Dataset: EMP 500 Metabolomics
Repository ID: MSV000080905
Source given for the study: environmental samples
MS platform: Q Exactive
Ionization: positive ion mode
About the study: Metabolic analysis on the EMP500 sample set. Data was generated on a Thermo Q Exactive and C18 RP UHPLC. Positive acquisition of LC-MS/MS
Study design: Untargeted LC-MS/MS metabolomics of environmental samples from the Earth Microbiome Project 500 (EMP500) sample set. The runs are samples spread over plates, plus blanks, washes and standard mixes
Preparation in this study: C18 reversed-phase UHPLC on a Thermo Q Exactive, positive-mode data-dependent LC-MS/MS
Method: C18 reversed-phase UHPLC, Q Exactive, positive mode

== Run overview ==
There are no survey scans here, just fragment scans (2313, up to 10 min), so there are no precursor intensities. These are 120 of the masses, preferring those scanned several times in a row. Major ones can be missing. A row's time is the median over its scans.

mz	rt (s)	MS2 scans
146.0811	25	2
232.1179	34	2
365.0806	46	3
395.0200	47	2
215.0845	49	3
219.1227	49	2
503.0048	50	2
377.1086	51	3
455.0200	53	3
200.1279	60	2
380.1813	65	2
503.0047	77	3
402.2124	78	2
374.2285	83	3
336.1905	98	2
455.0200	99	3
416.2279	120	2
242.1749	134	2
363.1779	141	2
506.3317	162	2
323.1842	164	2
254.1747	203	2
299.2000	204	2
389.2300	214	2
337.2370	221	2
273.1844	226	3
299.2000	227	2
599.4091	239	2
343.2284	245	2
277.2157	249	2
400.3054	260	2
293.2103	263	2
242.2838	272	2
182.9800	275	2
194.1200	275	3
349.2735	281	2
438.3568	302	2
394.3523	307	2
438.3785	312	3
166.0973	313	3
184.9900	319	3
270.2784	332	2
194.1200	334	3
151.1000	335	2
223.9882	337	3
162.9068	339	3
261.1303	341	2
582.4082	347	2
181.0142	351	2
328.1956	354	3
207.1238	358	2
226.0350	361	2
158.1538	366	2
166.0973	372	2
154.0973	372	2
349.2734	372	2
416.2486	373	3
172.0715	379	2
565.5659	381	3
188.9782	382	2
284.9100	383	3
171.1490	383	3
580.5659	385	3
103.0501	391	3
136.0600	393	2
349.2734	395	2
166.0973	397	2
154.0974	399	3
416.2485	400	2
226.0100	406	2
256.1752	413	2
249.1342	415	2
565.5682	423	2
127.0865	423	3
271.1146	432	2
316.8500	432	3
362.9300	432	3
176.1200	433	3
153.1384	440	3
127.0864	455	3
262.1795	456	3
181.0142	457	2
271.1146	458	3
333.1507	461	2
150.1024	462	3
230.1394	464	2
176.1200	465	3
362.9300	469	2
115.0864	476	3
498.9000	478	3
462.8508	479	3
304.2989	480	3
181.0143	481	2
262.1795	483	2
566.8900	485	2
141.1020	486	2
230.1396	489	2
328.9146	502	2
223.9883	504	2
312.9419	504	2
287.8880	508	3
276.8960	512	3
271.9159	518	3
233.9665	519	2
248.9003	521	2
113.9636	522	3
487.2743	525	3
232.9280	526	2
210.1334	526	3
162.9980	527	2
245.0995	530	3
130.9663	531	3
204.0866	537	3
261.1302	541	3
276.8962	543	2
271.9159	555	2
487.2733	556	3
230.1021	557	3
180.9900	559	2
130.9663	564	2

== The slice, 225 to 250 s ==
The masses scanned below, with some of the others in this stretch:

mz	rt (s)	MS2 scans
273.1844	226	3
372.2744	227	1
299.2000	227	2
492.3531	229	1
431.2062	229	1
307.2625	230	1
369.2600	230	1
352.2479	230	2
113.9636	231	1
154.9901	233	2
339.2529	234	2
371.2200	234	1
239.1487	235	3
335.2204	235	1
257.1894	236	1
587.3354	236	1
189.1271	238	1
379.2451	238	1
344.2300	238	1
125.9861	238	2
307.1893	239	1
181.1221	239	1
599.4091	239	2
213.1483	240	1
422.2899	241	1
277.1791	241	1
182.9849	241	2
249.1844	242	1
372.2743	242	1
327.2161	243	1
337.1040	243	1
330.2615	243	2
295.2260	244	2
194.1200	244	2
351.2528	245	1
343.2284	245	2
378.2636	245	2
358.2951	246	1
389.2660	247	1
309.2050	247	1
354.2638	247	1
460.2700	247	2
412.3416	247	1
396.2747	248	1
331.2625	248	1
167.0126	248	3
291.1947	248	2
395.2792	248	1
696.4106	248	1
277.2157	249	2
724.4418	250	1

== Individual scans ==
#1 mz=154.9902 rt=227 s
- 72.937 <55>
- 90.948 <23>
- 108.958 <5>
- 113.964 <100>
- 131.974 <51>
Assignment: Reads as inorganic or metal-containing ion. Estimated probability 0.80.

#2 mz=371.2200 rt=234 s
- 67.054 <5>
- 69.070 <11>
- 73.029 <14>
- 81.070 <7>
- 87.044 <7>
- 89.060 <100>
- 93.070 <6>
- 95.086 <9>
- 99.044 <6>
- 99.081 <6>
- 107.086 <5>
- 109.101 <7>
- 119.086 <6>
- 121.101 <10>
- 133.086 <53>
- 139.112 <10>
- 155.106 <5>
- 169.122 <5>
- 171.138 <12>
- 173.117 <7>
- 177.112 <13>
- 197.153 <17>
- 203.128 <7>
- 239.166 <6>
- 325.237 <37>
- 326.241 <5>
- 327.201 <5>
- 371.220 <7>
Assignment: Small ions: 173.117 C9H17O3+, 171.138 C10H19O2+, 169.122 C10H17O2+, 139.112 C9H15O+, 133.086 C6H13O3+, 121.101 C9H13+, 119.086 C9H11+, 109.101 C8H13+, 99.081 C6H11O+, 99.044 C5H7O2+, 95.086 C7H11+, 93.070 C7H9+, 89.060 C4H9O2+, 87.044 C4H7O2+, 81.070 C6H9+, 73.029 C3H5O2+, 69.070 C5H9+. Possible markers: 133.086 (polyethylene glycol unit), 89.060 (polyethylene glycol unit).

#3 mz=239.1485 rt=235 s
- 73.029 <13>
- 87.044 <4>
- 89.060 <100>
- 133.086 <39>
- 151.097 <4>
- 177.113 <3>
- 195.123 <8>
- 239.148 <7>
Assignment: Likely pentaethylene glycol, OCCOCCOCCOCCOCCO (C10H22O6, [M+H]+). Estimated probability 0.88.
Candidates for C10H22O6 [M+H]+, with the chance of each: pentaethylene glycol, OCCOCCOCCOCCOCCO (88%) | other (12%)
Assigned peaks: 73.029 C3H5O2+ | 89.060 C4H9O2+ (C6H14O4 lost) | 133.086 C6H13O3+ (C4H10O3 lost) | 195.123 C8H19O5+ (C2H4O lost) | 239.148 precursor

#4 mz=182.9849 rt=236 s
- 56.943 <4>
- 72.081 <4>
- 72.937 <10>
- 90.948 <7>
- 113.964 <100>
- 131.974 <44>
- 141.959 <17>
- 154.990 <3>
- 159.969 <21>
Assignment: Reads as inorganic or metal-containing ion. Estimated probability 0.80.

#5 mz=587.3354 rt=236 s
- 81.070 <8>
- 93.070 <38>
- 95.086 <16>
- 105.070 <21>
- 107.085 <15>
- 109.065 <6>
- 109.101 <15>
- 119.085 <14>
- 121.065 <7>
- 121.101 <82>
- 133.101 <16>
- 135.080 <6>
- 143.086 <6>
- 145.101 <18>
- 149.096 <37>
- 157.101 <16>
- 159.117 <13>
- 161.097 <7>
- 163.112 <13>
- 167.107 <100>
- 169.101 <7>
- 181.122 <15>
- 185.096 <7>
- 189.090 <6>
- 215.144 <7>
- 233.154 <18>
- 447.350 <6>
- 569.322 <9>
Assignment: Ranked ion formulas (unconfirmed): C37H47O6+, score 0.78. The first would be C37H46O6 as [M+H]+. If C37H47O6+: assigned product ions: 233.154 C15H21O2+, 185.096 C13H13O+, 181.122 C11H17O2+, 169.101 C13H13+, 167.107 C10H15O2+, 163.112 C11H15O+, 161.097 C11H13O+, 159.117 C12H15+, 157.101 C12H13+, 149.096 C10H13O+, 145.101 C11H13+, 143.086 C11H11+, 135.080 C9H11O+, 133.101 C10H13+, 121.101 C9H13+, 121.065 C8H9O+, 119.085 C9H11+, 109.101 C8H13+, 109.065 C7H9O+, 107.085 C8H11+, 105.070 C8H9+, 95.086 C7H11+, 93.070 C7H9+, 81.070 C6H9+.

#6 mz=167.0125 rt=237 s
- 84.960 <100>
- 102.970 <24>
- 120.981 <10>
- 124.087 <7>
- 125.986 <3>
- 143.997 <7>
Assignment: Reads as inorganic or metal-containing ion. Estimated probability 0.80.

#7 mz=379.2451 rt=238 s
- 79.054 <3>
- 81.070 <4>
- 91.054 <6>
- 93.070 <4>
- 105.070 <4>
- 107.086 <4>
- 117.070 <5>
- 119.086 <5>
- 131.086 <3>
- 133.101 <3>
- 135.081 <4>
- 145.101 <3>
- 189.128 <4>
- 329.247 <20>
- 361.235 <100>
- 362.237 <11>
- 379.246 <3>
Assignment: Losses from the precursor: H2O to 361.235. Small ions: 117.070 C9H9+, 91.054 C7H7+. Ranked ion formulas (unconfirmed): C20H36NaO5+, score 0.30.

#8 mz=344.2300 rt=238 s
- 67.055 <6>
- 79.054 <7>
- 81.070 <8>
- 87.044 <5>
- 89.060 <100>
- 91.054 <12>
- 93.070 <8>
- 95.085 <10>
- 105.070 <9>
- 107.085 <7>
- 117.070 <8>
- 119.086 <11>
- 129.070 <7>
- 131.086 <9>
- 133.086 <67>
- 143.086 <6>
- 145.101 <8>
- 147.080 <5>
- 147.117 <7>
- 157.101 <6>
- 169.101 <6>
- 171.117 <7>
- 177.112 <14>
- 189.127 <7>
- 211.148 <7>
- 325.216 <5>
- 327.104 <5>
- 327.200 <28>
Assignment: Best ion formula, uncertain: C22H31O3+. What was isolated is the M+1 isotope of that ion. Estimated probability 0.85.

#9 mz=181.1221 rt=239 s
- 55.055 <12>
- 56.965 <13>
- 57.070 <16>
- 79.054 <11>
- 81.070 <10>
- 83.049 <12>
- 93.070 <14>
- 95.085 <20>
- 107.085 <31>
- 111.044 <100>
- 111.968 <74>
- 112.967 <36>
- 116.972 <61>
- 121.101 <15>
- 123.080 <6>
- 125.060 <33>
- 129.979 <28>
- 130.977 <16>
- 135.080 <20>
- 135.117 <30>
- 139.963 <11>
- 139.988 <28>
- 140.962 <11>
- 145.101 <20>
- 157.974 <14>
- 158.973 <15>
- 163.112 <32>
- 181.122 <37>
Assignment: Ion C11H17O2+, likely [M+H]+ of C11H16O2; structure open. Estimated probability 0.74.
Assigned peaks: 55.055 C4H7+ (C7H10O2 lost) | 57.070 C4H9+ (C7H8O2 lost) | 79.054 C6H7+ (C5H10O2 lost) | 81.070 C6H9+ (C5H8O2 lost) | 83.049 C5H7O+ (C6H10O lost) | 93.070 C7H9+ (C4H8O2 lost) | 95.085 C7H11+ (C4H6O2 lost) | 107.085 C8H11+ (C3H6O2 lost) | 111.044 C6H7O2+ (C5H10 lost) | 121.101 C9H13+ (C2H4O2 lost) | 123.080 C8H11O+ (C3H6O lost) | 125.060 C7H9O2+ (C4H8 lost) | 135.080 C9H11O+ (C2H6O lost) | 135.117 C10H15+ (CH2O2 lost) | 145.101 C11H13+ (2 H2O lost) | 163.112 C11H15O+ (H2O lost) | 181.122 precursor

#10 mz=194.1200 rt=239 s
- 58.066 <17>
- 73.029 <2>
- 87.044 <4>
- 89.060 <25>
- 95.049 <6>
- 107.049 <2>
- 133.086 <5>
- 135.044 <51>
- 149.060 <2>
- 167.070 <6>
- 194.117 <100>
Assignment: Ion C11H16NO2+, likely [M+H]+ of C11H15NO2; structure open. Estimated probability 0.81.
Candidates for C11H15NO2 [M+H]+, with the chance of each: Butyl 4-aminobenzoate, CCCCOC(=O)c1ccc(N)cc1 (20%) | pentyl pyridine-4-carboxylate, CCCCCOC(=O)c1ccncc1 (4%) | other (76%)
Assigned peaks: 58.066 C3H8N+ (C8H8O2 lost) | 73.029 C3H5O2+ (C8H11N lost) | 87.044 C4H7O2+ (C7H9N lost) | 95.049 C6H7O+ (C5H9NO lost) | 107.049 C7H7O+ (C4H9NO lost) | 135.044 C8H7O2+ (C3H9N lost) | 149.060 C9H9O2+ (C2H7N lost) | 194.117 precursor

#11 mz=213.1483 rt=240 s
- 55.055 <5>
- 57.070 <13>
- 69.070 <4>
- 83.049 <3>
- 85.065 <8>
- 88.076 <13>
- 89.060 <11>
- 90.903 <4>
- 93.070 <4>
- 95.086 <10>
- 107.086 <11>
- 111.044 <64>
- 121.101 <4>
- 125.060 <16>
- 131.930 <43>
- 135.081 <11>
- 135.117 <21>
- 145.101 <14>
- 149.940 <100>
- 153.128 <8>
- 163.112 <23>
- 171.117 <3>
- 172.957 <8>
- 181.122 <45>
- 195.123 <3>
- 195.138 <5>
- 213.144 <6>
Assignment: Ion C12H21O3+, likely [M+H]+ of C12H20O3; structure open. Estimated probability 0.89.
Candidates for C12H20O3 [M+H]+, with the chance of each: 3-hexylidene-4-methoxy-5-methyloxolan-2-one, CCCCCC=C1C(=O)OC(C)C1OC (6%) | 3-hexan-2-yl-4-(methoxymethyl)-2H-furan-5-one, CCCCC(C)C1=C(COC)C(=O)OC1 (4%) | 5-methoxy-3,4-dimethyl-5-pentylfuran-2-one, CCCCCC1(OC)OC(=O)C(C)=C1C (4%) | other (86%)
Assigned peaks: 55.055 C4H7+ (C8H14O3 lost) | 57.070 C4H9+ (C8H12O3 lost) | 69.070 C5H9+ (C7H12O3 lost) | 85.065 C5H9O+ (C7H12O2 lost) | 95.086 C7H11+ (C5H10O3 lost) | 107.086 C8H11+ (C4H10O3 lost) | 111.044 C6H7O2+ (C6H14O lost) | 125.060 C7H9O2+ (C5H12O lost) | 135.081 C9H11O+ | 135.117 C10H15+ (C2H6O3 lost) | 145.101 C11H13+ | 153.128 C10H17O+ (C2H4O2 lost) | 163.112 C11H15O+ | 181.122 C11H17O2+ (CH4O lost) | 195.138 C12H19O2+ (H2O lost)

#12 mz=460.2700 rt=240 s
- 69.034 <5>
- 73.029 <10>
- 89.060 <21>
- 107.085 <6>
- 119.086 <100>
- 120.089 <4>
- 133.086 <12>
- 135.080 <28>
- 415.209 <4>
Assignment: Best ion formula, uncertain: C26H38NO6+. This scan alone may not settle the call. Estimated probability 0.79.
Assigned peaks: 69.034 C4H5O+ | 73.029 C3H5O2+ | 107.085 C8H11+ | 119.086 C9H11+ | 135.080 C9H11O+

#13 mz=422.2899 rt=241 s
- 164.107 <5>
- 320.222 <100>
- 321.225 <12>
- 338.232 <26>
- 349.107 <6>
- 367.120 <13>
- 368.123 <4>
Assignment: Best ion formula, uncertain: C24H40NO5+. Estimated probability 0.79.
Assigned peaks: 164.107 C10H14NO+ | 320.222 C19H30NO3+ (C5H10O2 lost) | 338.232 C19H32NO4+ (C5H8O lost)

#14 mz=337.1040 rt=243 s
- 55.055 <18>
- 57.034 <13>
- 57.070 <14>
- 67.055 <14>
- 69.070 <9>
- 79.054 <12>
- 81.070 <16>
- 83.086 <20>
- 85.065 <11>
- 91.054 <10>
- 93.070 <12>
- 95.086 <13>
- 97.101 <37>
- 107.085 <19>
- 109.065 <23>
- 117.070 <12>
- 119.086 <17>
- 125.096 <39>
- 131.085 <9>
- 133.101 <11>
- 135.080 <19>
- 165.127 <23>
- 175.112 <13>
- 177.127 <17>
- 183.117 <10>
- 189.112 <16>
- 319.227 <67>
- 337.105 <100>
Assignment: Ion C18H18NaO5+, likely [M+Na]+ of C18H18O5; structure open. This scan alone may not settle the call. Estimated probability 0.72.
Assigned peaks: 55.055 C4H7+ | 57.034 C3H5O+ | 57.070 C4H9+ | 67.055 C5H7+ | 69.070 C5H9+ | 79.054 C6H7+ | 81.070 C6H9+ | 83.086 C6H11+ | 85.065 C5H9O+ | 91.054 C7H7+ | 93.070 C7H9+ | 95.086 C7H11+ | 97.101 C7H13+ | 107.085 C8H11+ | 109.065 C7H9O+ | 117.070 C9H9+ | 119.086 C9H11+ | 125.096 C8H13O+ | 131.085 C10H11+ | 133.101 C10H13+ | 135.080 C9H11O+ | 175.112 C12H15O+ (C6H3NaO4 lost) | 183.117 C14H15+ (C4H3NaO5 lost) | 337.105 precursor

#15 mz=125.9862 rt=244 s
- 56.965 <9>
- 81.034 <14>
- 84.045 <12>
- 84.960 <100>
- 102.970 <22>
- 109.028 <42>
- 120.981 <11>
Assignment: Reads as inorganic or metal-containing ion. Estimated probability 0.80.

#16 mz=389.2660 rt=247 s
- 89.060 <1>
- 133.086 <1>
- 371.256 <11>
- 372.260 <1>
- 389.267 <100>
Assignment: Ion C22H38NaO4+, likely [M+Na]+ of C22H38O4; structure open. This scan alone may not settle the call. Estimated probability 0.86.
Candidates for C22H38O4 [M+Na]+, with the chance of each: C=CC(O)(CC=CC1C(O)CC(=O)C1CCCCCCCO)CCCC (18%) | CCCCCC(O)C=CC1C(CCCCCCC(=O)O)=C(CC)CC1O (6%) | 7-[2-(3-hydroxydec-1-enyl)-5-oxocyclopentyl]heptanoic acid, CCCCCCCC(O)C=CC1CCC(=O)C1CCCCCCC(=O)O (5%) | CCCCC(C)(O)CC=CC1C(O)CC(=O)C1CCCCCCC(C)=O (4%) | other (67%)
Assigned peaks: 371.256 C22H36NaO3+ (H2O lost) | 389.267 precursor

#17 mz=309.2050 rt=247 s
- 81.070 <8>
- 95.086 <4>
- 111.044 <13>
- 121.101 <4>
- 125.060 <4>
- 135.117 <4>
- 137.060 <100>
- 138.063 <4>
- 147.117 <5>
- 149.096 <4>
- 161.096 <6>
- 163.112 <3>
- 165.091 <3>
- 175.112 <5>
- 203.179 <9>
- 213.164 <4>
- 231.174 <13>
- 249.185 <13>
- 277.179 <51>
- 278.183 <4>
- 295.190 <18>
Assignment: Ion C18H29O4+, likely [M+H]+ of C18H28O4; structure open. Estimated probability 0.80.
Assigned peaks: 81.070 C6H9+ | 95.086 C7H11+ | 111.044 C6H7O2+ (C12H22O2 lost) | 125.060 C7H9O2+ (C11H20O2 lost) | 135.117 C10H15+ (C8H14O4 lost) | 137.060 C8H9O2+ (C10H20O2 lost) | 147.117 C11H15+ (C7H14O4 lost) | 161.096 C11H13O+ (C7H16O3 lost) | 175.112 C12H15O+ (C6H14O3 lost) | 203.179 C15H23+ (C3H6O4 lost) | 231.174 C16H23O+ (C2H6O3 lost) | 249.185 C16H25O2+ (C2H4O2 lost) | 277.179 C17H25O3+ (CH4O lost) | 295.190 C17H27O4+ (CH2 lost)

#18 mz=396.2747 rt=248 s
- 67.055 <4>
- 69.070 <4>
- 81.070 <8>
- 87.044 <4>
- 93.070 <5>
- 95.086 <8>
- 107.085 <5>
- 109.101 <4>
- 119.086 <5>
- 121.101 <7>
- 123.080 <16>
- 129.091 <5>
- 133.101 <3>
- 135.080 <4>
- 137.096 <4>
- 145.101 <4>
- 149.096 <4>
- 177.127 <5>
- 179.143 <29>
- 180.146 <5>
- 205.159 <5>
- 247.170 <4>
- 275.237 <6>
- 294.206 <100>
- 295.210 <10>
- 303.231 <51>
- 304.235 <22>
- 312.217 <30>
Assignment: Ion formula C22H38NO5+; adduct and structure open. This scan alone may not settle the call. Estimated probability 0.92.
Assigned peaks: 67.055 C5H7+ | 81.070 C6H9+ | 87.044 C4H7O2+ | 93.070 C7H9+ | 95.086 C7H11+ | 107.085 C8H11+ | 119.086 C9H11+ | 121.101 C9H13+ | 123.080 C8H11O+ | 129.091 C7H13O2+ | 177.127 C12H17O+ | 179.143 C12H19O+ | 205.159 C14H21O+ (C8H17NO4 lost) | 275.237 C19H31O+ (C3H7NO4 lost) | 294.206 C17H28NO3+ (C5H10O2 lost) | 303.231 C20H31O2+ (C2H7NO3 lost) | 312.217 C17H30NO4+ (C5H8O lost)

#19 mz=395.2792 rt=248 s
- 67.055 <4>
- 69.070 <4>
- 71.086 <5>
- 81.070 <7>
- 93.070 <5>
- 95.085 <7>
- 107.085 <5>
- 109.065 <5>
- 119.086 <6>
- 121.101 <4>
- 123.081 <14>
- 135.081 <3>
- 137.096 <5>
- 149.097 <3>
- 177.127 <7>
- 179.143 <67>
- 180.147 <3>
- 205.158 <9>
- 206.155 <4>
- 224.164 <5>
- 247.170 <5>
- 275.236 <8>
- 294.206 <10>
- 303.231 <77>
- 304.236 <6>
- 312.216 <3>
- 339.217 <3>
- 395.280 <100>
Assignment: Ion C23H39O5+, likely [M+H]+ of C23H38O5; structure open. Estimated probability 0.87.
Candidates for C23H38O5 [M+H]+, with the chance of each: CCCCCc1oc(C=CCCCCCCC(=O)OCC(O)CO)c(C)c1C (in silico) (12%) | other (88%)
Assigned peaks: 67.055 C5H7+ | 69.070 C5H9+ | 71.086 C5H11+ | 81.070 C6H9+ | 93.070 C7H9+ | 95.085 C7H11+ | 107.085 C8H11+ | 109.065 C7H9O+ | 119.086 C9H11+ | 121.101 C9H13+ | 123.081 C8H11O+ | 135.081 C9H11O+ | 137.096 C9H13O+ | 149.097 C10H13O+ | 177.127 C12H17O+ | 179.143 C12H19O+ | 205.158 C14H21O+ (C9H18O4 lost) | 247.170 C16H23O2+ (C7H16O3 lost) | 275.236 C19H31O+ (C4H8O4 lost) | 303.231 C20H31O2+ (C3H8O3 lost) | 339.217 C19H31O5+ (C4H8 lost) | 395.280 precursor

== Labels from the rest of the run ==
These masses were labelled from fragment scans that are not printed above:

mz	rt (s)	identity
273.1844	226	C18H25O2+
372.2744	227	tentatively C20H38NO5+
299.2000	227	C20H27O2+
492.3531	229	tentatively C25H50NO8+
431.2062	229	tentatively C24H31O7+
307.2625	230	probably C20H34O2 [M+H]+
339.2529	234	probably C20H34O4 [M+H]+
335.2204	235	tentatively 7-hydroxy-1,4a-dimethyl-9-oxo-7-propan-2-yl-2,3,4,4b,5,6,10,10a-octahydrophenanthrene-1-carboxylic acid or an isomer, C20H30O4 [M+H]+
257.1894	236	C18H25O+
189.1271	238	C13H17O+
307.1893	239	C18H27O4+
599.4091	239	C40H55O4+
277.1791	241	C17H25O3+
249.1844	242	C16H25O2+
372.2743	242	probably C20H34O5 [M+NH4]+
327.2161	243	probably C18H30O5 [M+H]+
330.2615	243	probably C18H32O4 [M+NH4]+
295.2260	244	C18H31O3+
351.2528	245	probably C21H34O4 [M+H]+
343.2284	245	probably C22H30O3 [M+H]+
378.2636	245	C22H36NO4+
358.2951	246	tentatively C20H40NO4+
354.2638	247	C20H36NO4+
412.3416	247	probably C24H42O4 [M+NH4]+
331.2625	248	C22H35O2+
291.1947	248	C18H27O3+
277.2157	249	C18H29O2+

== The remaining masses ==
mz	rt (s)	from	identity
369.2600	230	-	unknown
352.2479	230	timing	probably [M+NH4]+ of the molecule that gives 335.2204 (C20H30O4)
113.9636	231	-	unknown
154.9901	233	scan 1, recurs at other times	probably an inorganic or metal-containing ion (perhaps background, or a peak's tail)
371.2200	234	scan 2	unknown
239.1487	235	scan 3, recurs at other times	likely pentaethylene glycol, C10H22O6 [M+H]+, usually a lab contaminant (perhaps background, or a peak's tail)
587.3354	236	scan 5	unknown
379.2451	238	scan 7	unknown
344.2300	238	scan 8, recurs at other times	perhaps an isotope peak of C22H31O3+ (perhaps background, or a peak's tail)
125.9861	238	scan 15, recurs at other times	probably an inorganic or metal-containing ion (perhaps background, or a peak's tail)
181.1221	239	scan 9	probably C11H16O2 [M+H]+
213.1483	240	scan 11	probably C12H20O3 [M+H]+
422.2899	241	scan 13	tentatively C24H40NO5+
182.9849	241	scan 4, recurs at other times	probably an inorganic or metal-containing ion (perhaps background, or a peak's tail)
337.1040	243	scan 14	probably C18H18O5 [M+Na]+
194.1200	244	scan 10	probably C11H15NO2 [M+H]+
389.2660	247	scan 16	probably C22H38O4 [M+Na]+
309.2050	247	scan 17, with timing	probably [M+H-H2O]+ of the molecule that gives 327.2161 (C18H30O5)
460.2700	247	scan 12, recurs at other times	tentatively C26H38NO6+ (perhaps background, or a peak's tail)
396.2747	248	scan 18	probably C22H38NO5+
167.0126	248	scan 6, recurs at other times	probably an inorganic or metal-containing ion (perhaps background, or a peak's tail)
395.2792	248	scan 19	probably C23H38O5 [M+H]+
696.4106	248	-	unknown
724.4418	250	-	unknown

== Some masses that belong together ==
- At 235 s, 2 masses probably come from one molecule, tentatively 7-hydroxy-1,4a-dimethyl-9-oxo-7-propan-2-yl-2,3,4,4b,5,6,10,10a-octahydrophenanthrene-1-carboxylic acid or an isomer (C20H30O4): 335.2204 [M+H]+ and 352.2479 [M+NH4]+.
- At 243 s, 2 masses probably come from one molecule, C18H30O5: 327.2161 [M+H]+ and 309.2050 [M+H-H2O]+.